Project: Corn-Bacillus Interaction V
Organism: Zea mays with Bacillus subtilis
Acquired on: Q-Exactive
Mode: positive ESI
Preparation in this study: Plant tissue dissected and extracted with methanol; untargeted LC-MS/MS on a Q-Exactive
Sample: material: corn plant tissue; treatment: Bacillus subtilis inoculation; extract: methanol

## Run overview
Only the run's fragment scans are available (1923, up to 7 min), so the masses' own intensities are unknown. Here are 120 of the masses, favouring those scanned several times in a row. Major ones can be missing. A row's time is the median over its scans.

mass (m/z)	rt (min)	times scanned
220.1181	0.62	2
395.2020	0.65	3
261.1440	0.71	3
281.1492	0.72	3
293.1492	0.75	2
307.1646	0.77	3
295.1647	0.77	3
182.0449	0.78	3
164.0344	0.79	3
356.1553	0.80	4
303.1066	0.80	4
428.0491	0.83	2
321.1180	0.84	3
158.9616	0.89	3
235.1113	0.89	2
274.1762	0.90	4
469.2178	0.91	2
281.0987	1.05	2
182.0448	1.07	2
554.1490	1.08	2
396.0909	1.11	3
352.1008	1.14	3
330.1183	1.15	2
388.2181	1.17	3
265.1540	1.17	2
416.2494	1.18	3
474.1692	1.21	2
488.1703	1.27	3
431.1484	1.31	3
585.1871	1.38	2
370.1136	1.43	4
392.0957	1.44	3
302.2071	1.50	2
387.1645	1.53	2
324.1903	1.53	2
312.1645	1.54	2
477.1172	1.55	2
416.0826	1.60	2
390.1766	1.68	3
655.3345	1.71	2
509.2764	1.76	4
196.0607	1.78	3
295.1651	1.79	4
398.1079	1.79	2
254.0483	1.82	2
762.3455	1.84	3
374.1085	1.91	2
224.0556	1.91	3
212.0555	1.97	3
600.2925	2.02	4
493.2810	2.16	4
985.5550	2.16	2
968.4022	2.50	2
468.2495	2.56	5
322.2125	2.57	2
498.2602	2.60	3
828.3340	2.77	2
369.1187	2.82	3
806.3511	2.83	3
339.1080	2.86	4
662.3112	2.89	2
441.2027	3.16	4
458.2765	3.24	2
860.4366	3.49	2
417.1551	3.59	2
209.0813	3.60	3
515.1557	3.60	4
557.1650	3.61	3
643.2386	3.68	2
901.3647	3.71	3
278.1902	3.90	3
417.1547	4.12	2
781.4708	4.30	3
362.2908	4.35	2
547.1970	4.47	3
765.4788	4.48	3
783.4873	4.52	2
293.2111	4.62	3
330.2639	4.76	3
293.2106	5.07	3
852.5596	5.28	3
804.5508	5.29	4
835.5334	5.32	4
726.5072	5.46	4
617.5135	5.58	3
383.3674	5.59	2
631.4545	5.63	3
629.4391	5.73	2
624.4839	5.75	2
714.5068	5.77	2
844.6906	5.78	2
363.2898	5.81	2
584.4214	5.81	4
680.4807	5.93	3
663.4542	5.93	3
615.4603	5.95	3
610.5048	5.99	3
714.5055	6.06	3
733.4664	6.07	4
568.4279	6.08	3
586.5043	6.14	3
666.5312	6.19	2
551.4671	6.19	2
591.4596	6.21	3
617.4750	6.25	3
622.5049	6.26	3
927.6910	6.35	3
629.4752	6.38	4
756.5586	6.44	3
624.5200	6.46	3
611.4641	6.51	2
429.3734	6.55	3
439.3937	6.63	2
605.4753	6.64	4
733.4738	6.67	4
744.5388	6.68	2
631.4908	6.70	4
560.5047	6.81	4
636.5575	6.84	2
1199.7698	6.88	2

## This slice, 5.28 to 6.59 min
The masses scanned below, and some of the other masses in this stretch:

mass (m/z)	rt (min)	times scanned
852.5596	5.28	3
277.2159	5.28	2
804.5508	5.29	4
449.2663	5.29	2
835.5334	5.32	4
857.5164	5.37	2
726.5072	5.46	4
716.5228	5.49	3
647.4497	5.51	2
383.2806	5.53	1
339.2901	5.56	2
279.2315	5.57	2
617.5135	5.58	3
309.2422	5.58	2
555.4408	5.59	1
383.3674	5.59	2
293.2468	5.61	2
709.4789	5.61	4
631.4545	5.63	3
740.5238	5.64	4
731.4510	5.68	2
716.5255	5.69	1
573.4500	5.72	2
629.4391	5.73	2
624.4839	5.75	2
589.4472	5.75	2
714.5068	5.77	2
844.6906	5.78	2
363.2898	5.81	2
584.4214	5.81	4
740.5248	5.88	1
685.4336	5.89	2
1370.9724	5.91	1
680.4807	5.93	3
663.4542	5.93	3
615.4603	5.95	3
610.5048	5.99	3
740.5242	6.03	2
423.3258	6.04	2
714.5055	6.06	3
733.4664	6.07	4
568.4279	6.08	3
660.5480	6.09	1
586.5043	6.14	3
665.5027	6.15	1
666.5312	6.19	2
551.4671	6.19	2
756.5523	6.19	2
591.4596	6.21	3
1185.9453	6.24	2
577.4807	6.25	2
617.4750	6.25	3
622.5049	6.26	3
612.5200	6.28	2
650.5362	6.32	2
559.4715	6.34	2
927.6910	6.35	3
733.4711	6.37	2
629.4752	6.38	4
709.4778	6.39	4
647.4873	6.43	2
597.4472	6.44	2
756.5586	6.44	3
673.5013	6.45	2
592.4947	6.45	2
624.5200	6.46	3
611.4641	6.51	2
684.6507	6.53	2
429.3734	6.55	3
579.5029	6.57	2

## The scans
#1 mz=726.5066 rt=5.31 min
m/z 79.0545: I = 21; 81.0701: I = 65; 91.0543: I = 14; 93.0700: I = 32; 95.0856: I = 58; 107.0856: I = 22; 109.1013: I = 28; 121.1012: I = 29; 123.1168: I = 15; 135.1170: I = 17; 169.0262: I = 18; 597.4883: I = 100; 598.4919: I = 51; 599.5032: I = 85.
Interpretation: Best ion formula, uncertain: C38H74NNaO8P+. Another ion of the same compound would help confirm this.

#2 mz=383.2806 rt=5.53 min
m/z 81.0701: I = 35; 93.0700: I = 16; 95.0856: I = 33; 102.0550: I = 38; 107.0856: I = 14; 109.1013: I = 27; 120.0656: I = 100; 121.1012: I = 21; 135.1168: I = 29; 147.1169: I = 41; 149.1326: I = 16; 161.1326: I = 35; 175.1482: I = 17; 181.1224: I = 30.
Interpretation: Best ion formula, uncertain: C22H39O5+.

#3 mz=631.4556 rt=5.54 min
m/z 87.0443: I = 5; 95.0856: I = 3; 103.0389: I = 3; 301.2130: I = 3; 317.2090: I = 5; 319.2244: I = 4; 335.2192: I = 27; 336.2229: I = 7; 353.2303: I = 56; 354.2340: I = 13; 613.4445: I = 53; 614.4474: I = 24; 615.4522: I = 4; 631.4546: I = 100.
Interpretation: Ion C36H64NaO7+, likely [M+Na]+ of C36H64O7; structure open. Likely class: Fatty Acyls.

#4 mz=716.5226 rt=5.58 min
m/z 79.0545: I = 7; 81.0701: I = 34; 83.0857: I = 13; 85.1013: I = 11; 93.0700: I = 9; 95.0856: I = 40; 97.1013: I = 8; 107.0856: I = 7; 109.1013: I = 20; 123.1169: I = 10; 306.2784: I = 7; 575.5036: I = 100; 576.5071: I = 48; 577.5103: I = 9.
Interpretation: Level 3: PE 34:2 | C39H74NO8P | [M+H]+.

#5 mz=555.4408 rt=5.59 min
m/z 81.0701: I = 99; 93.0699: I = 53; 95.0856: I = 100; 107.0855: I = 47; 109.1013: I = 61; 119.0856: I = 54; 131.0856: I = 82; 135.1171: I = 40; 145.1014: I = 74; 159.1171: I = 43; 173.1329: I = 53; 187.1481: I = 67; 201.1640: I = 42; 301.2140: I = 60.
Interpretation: The ion is C36H59O4+.

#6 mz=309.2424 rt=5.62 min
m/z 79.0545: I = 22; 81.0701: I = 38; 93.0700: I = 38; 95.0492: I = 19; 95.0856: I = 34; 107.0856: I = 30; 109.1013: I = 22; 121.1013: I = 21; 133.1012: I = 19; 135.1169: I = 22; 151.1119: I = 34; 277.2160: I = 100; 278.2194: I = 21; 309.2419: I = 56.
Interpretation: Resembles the [M+H]+ spectrum of FA 18:3;O (m/z 295.2268); the precursor differs by +CH2. Formula C19H32O3, [M+H]+. The formula is firmer than the structure.

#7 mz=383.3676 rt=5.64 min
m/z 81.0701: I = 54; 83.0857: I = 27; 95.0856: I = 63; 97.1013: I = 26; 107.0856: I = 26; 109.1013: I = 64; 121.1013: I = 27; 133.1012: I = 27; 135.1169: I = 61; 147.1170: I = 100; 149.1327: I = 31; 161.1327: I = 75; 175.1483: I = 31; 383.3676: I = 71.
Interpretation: The ion is C28H47+.
Ranked candidates: Campesterol, CC(C)C(C)CCC(C)C1CCC2C3CC=C4CC(O)CCC4(C)C3CCC12C as [M+H-H2O]+ (26%); 6alpha-hydroxycampestanol, CC(C)C(C)CCC(C)C1CCC2C3CC(O)C4CC(O)CCC4(C)C3CCC12C as [M+H-2H2O]+ (4%); other (70%)

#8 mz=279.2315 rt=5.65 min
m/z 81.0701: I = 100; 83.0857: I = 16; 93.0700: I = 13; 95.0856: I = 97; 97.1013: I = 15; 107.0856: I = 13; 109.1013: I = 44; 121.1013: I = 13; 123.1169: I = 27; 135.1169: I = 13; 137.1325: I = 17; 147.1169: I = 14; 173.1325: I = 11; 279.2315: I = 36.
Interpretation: The ion is C18H31O2+.

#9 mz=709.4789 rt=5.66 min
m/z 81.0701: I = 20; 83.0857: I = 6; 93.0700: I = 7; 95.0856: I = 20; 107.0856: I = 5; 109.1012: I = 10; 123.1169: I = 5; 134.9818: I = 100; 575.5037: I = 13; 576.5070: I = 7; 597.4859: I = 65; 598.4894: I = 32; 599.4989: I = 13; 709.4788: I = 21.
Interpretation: Ion C38H71NaO8P+, likely [M+Na]+ of C38H71O8P; structure open.

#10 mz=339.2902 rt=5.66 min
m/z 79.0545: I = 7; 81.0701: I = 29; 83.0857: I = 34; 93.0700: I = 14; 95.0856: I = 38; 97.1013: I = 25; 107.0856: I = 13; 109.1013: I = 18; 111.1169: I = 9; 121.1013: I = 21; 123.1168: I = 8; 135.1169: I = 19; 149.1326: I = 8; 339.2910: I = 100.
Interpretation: The ion is C21H39O3+. Likely class: Glycerolipids.

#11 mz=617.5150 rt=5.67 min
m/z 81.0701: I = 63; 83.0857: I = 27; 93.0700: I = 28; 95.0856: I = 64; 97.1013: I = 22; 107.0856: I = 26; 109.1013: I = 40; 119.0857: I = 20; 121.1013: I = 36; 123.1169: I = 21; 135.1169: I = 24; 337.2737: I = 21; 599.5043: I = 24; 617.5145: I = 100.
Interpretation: Best ion formula, uncertain: C39H69O5+.

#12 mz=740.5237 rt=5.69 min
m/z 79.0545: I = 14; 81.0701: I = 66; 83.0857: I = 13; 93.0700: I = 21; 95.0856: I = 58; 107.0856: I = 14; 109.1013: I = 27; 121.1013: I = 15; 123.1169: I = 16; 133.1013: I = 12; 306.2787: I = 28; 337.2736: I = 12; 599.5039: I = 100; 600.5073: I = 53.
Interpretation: The ion is C41H75NO8P+.

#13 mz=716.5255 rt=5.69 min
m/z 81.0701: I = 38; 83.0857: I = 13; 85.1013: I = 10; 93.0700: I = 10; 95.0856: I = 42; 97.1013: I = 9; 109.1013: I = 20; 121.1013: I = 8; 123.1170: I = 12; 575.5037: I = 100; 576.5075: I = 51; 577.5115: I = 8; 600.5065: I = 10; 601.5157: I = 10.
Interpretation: phosphatidylethanolamine; PE 34:2; C39H74NO8P; [M+H]+.

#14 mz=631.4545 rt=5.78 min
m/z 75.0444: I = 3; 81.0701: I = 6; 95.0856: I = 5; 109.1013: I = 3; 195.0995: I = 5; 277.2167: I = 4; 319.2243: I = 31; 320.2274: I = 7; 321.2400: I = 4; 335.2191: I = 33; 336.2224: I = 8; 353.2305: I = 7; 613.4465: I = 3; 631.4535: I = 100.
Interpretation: Ion C36H64NaO7+, likely [M+Na]+ of C36H64O7; structure open.

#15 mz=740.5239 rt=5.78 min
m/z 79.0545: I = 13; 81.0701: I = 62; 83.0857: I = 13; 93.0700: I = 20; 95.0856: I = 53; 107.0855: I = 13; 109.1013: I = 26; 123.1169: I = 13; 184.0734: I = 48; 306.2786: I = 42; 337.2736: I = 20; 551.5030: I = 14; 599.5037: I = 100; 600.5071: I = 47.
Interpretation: The ion is C41H75NO8P+.

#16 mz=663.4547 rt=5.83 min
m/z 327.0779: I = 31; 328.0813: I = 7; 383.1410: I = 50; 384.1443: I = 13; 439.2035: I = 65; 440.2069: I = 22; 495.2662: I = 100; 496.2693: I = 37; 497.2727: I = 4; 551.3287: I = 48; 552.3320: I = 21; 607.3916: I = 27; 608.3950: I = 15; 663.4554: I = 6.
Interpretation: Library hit: Tris(2,4-di-tert-butylphenyl)phosphate; C42H63O4P; [M+H]+; CC(C)(C)c1ccc(OP(=O)(Oc2ccc(C(C)(C)C)cc2C(C)(C)C)Oc2ccc(C(C)(C)C)cc2C(C)(C)C)c(C(C)(C)C)c1. No standard was run, so an isomer is possible.

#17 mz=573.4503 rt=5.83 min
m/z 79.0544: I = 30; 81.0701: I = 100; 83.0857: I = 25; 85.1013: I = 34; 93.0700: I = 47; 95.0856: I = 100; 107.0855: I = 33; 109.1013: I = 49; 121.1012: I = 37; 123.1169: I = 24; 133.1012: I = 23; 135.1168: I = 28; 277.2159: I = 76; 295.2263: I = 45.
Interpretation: The ion is C36H61O5+.

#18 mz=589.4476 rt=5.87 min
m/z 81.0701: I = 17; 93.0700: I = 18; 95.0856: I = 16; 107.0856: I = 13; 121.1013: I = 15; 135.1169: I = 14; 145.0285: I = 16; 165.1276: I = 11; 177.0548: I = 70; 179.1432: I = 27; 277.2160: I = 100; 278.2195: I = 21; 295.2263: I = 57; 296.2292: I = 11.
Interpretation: The ion is C36H61O6+.

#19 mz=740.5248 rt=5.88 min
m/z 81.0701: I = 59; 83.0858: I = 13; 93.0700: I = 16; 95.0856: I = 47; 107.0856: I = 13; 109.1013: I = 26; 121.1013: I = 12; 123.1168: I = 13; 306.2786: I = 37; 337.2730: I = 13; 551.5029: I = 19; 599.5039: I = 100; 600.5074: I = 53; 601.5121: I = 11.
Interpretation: The ion is C41H75NO8P+.

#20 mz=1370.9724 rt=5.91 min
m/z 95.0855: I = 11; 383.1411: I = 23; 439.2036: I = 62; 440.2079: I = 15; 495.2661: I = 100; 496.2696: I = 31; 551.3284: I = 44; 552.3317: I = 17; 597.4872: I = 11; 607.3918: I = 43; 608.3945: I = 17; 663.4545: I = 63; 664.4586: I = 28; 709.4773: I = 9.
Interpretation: By mass alone: 95.0855 C7H11+.

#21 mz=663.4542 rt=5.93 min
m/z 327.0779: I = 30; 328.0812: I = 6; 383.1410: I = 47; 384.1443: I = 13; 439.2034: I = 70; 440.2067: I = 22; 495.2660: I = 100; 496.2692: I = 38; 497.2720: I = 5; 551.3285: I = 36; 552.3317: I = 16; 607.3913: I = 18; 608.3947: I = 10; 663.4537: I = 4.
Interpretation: Putatively Tris(2,4-di-tert-butylphenyl)phosphate (C42H63O4P, [M+H]+): CC(C)(C)c1ccc(OP(=O)(Oc2ccc(C(C)(C)C)cc2C(C)(C)C)Oc2ccc(C(C)(C)C)cc2C(C)(C)C)c(C(C)(C)C)c1 A positional isomer or stereoisomer could give the same spectrum.

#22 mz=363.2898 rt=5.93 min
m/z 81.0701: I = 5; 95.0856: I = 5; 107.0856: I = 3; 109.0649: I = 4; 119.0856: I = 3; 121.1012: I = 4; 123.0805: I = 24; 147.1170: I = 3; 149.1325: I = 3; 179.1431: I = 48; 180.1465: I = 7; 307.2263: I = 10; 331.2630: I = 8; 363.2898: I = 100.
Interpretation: The ion is C23H39O3+.

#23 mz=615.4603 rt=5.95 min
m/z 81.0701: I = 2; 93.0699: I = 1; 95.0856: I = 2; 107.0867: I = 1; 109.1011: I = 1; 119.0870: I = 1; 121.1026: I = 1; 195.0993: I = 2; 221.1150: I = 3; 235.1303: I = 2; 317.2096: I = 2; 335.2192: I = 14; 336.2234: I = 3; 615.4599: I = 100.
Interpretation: Ion C36H64NaO6+, likely [M+Na]+ of C36H64O6; structure open. Likely class: Fatty Acyls.

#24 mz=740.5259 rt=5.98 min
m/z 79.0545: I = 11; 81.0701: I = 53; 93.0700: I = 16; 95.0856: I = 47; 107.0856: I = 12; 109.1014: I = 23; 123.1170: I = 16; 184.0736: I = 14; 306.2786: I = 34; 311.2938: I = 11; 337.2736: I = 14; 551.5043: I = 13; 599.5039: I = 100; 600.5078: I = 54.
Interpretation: The ion is C41H75NO8P+.

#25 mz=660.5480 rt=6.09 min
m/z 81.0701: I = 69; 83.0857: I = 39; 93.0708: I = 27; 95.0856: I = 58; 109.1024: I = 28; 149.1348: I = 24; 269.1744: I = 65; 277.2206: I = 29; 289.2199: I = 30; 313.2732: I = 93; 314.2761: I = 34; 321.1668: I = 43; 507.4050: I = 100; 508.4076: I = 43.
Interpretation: By mass alone: 95.0856 C7H11+, 93.0708 C7H9+, 83.0857 C6H11+, 81.0701 C6H9+.

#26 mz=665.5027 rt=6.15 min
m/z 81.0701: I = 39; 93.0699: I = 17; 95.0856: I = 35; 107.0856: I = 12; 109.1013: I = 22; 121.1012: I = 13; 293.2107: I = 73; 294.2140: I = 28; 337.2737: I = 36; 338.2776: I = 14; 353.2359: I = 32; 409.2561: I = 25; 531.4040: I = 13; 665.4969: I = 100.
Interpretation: By mass alone: 121.1012 C9H13+, 109.1013 C8H13+, 95.0856 C7H11+, 93.0699 C7H9+, 81.0701 C6H9+.

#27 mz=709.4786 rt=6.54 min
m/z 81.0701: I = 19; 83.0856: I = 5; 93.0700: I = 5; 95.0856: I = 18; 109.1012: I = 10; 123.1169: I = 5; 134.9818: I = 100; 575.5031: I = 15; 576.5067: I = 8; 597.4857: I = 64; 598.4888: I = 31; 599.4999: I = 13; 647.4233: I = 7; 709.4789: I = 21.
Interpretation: Ion C38H71NaO8P+, likely [M+Na]+ of C38H71O8P; structure open.

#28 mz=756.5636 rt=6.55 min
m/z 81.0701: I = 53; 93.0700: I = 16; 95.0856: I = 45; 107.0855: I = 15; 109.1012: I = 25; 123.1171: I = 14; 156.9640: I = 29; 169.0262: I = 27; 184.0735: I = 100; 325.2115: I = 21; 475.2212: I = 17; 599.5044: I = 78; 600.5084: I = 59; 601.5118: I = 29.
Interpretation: By mass alone: 109.1012 C8H13+, 107.0855 C8H11+, 95.0856 C7H11+, 93.0700 C7H9+, 81.0701 C6H9+.

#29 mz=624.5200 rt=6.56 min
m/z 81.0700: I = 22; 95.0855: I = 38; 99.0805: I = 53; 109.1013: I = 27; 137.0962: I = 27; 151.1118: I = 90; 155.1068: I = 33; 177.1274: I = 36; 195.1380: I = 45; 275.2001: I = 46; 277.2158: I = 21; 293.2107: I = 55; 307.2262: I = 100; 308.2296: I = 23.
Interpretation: Best ion formula, uncertain: C37H70NO6+.
Ranked candidates for C37H66O6 [M+NH4]+: CCCCCCCCC=CCCCCCCCC(=O)OC(C=CC(O)CCCCC)C(=O)CCCCCCCC(=O)OC (in silico) (10%); other (90%)

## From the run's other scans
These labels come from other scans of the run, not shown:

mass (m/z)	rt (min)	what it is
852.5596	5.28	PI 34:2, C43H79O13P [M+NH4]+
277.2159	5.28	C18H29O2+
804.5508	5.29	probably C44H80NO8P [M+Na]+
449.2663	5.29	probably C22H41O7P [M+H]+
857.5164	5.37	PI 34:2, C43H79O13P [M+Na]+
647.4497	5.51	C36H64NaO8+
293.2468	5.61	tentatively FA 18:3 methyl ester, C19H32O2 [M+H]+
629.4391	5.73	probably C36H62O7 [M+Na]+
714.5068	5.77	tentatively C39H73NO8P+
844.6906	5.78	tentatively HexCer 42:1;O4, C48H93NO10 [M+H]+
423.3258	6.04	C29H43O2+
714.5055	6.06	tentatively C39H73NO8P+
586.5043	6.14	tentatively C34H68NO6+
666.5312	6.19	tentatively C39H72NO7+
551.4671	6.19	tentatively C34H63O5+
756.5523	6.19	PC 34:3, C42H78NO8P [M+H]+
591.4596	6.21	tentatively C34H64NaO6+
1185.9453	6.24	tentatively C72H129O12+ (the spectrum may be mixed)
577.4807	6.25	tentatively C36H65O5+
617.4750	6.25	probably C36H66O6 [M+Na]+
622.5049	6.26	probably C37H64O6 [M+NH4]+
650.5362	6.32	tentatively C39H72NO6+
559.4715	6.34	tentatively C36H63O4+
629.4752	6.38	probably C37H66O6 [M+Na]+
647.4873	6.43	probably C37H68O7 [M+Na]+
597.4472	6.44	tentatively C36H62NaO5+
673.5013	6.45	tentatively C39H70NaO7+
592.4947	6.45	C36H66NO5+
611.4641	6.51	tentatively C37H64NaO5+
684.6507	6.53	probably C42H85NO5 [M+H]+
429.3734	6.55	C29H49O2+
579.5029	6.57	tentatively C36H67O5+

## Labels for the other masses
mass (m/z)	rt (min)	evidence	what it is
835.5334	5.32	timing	probably [M+H]+ of the molecule that gives 852.5596 (PI 34:2)
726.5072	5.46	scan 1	tentatively C38H74NNaO8P+
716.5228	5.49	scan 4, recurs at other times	PE 34:2, C39H74NO8P [M+H]+ (perhaps background, or a peak's tail)
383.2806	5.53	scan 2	tentatively C22H39O5+
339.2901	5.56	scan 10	C21H39O3+
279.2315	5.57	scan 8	C18H31O2+
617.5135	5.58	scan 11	tentatively C39H69O5+
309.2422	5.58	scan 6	probably C19H32O3 [M+H]+
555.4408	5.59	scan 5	C36H59O4+
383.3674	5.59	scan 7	C28H47+
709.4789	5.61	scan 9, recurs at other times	probably C38H71O8P [M+Na]+ (perhaps background, or a peak's tail)
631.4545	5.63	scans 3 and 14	probably C36H64O7 [M+Na]+
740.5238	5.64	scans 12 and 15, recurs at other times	C41H75NO8P+ (perhaps background, or a peak's tail)
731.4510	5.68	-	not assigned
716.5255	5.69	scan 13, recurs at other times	PE 34:2, C39H74NO8P [M+H]+ (perhaps background, or a peak's tail)
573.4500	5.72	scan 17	C36H61O5+
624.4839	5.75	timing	probably [M+NH4]+ of the molecule that gives 629.4391 (C36H62O7)
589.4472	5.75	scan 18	C36H61O6+
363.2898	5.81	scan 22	C23H39O3+
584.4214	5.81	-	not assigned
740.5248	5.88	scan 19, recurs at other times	C41H75NO8P+ (perhaps background, or a peak's tail)
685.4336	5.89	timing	probably [M+Na]+ of the molecule that gives 663.4542 (putatively Tris(2,4-di-tert-butylphenyl)phosphate), usually a lab contaminant
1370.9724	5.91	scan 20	not assigned
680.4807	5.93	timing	probably [M+NH4]+ of the molecule that gives 663.4542 (putatively Tris(2,4-di-tert-butylphenyl)phosphate), usually a lab contaminant
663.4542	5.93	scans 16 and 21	putatively Tris(2,4-di-tert-butylphenyl)phosphate, C42H63O4P [M+H]+, usually a lab contaminant
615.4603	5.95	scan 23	probably C36H64O6 [M+Na]+
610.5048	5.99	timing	probably [M+NH4]+ of the molecule that gives 615.4603 (C36H64O6)
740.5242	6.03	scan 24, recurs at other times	C41H75NO8P+ (perhaps background, or a peak's tail)
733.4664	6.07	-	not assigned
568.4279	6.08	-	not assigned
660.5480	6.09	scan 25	not assigned
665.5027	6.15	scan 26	not assigned
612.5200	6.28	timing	probably [M+NH4]+ of the molecule that gives 617.4750 (C36H66O6)
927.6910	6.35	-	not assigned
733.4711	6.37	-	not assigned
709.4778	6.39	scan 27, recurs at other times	probably C38H71O8P [M+Na]+ (perhaps background, or a peak's tail)
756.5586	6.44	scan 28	not assigned
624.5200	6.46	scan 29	tentatively C37H70NO6+

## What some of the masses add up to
- At 5.28 min, 2 masses probably come from one molecule, PI 34:2 (C43H79O13P): 852.5596 [M+NH4]+ and 835.5334 [M+H]+.
- At 5.73 min, 2 masses probably come from one molecule, C36H62O7: 629.4391 [M+Na]+ and 624.4839 [M+NH4]+.
- At 5.93 min, 3 masses probably come from one molecule, putatively Tris(2,4-di-tert-butylphenyl)phosphate (C42H63O4P), usually a lab contaminant: 663.4542 [M+H]+, 685.4336 [M+Na]+ and 680.4807 [M+NH4]+.
- At 5.95 min, 2 masses probably come from one molecule, C36H64O6: 615.4603 [M+Na]+ and 610.5048 [M+NH4]+.
- At 6.25 min, 2 masses probably come from one molecule, C36H66O6: 617.4750 [M+Na]+ and 612.5200 [M+NH4]+.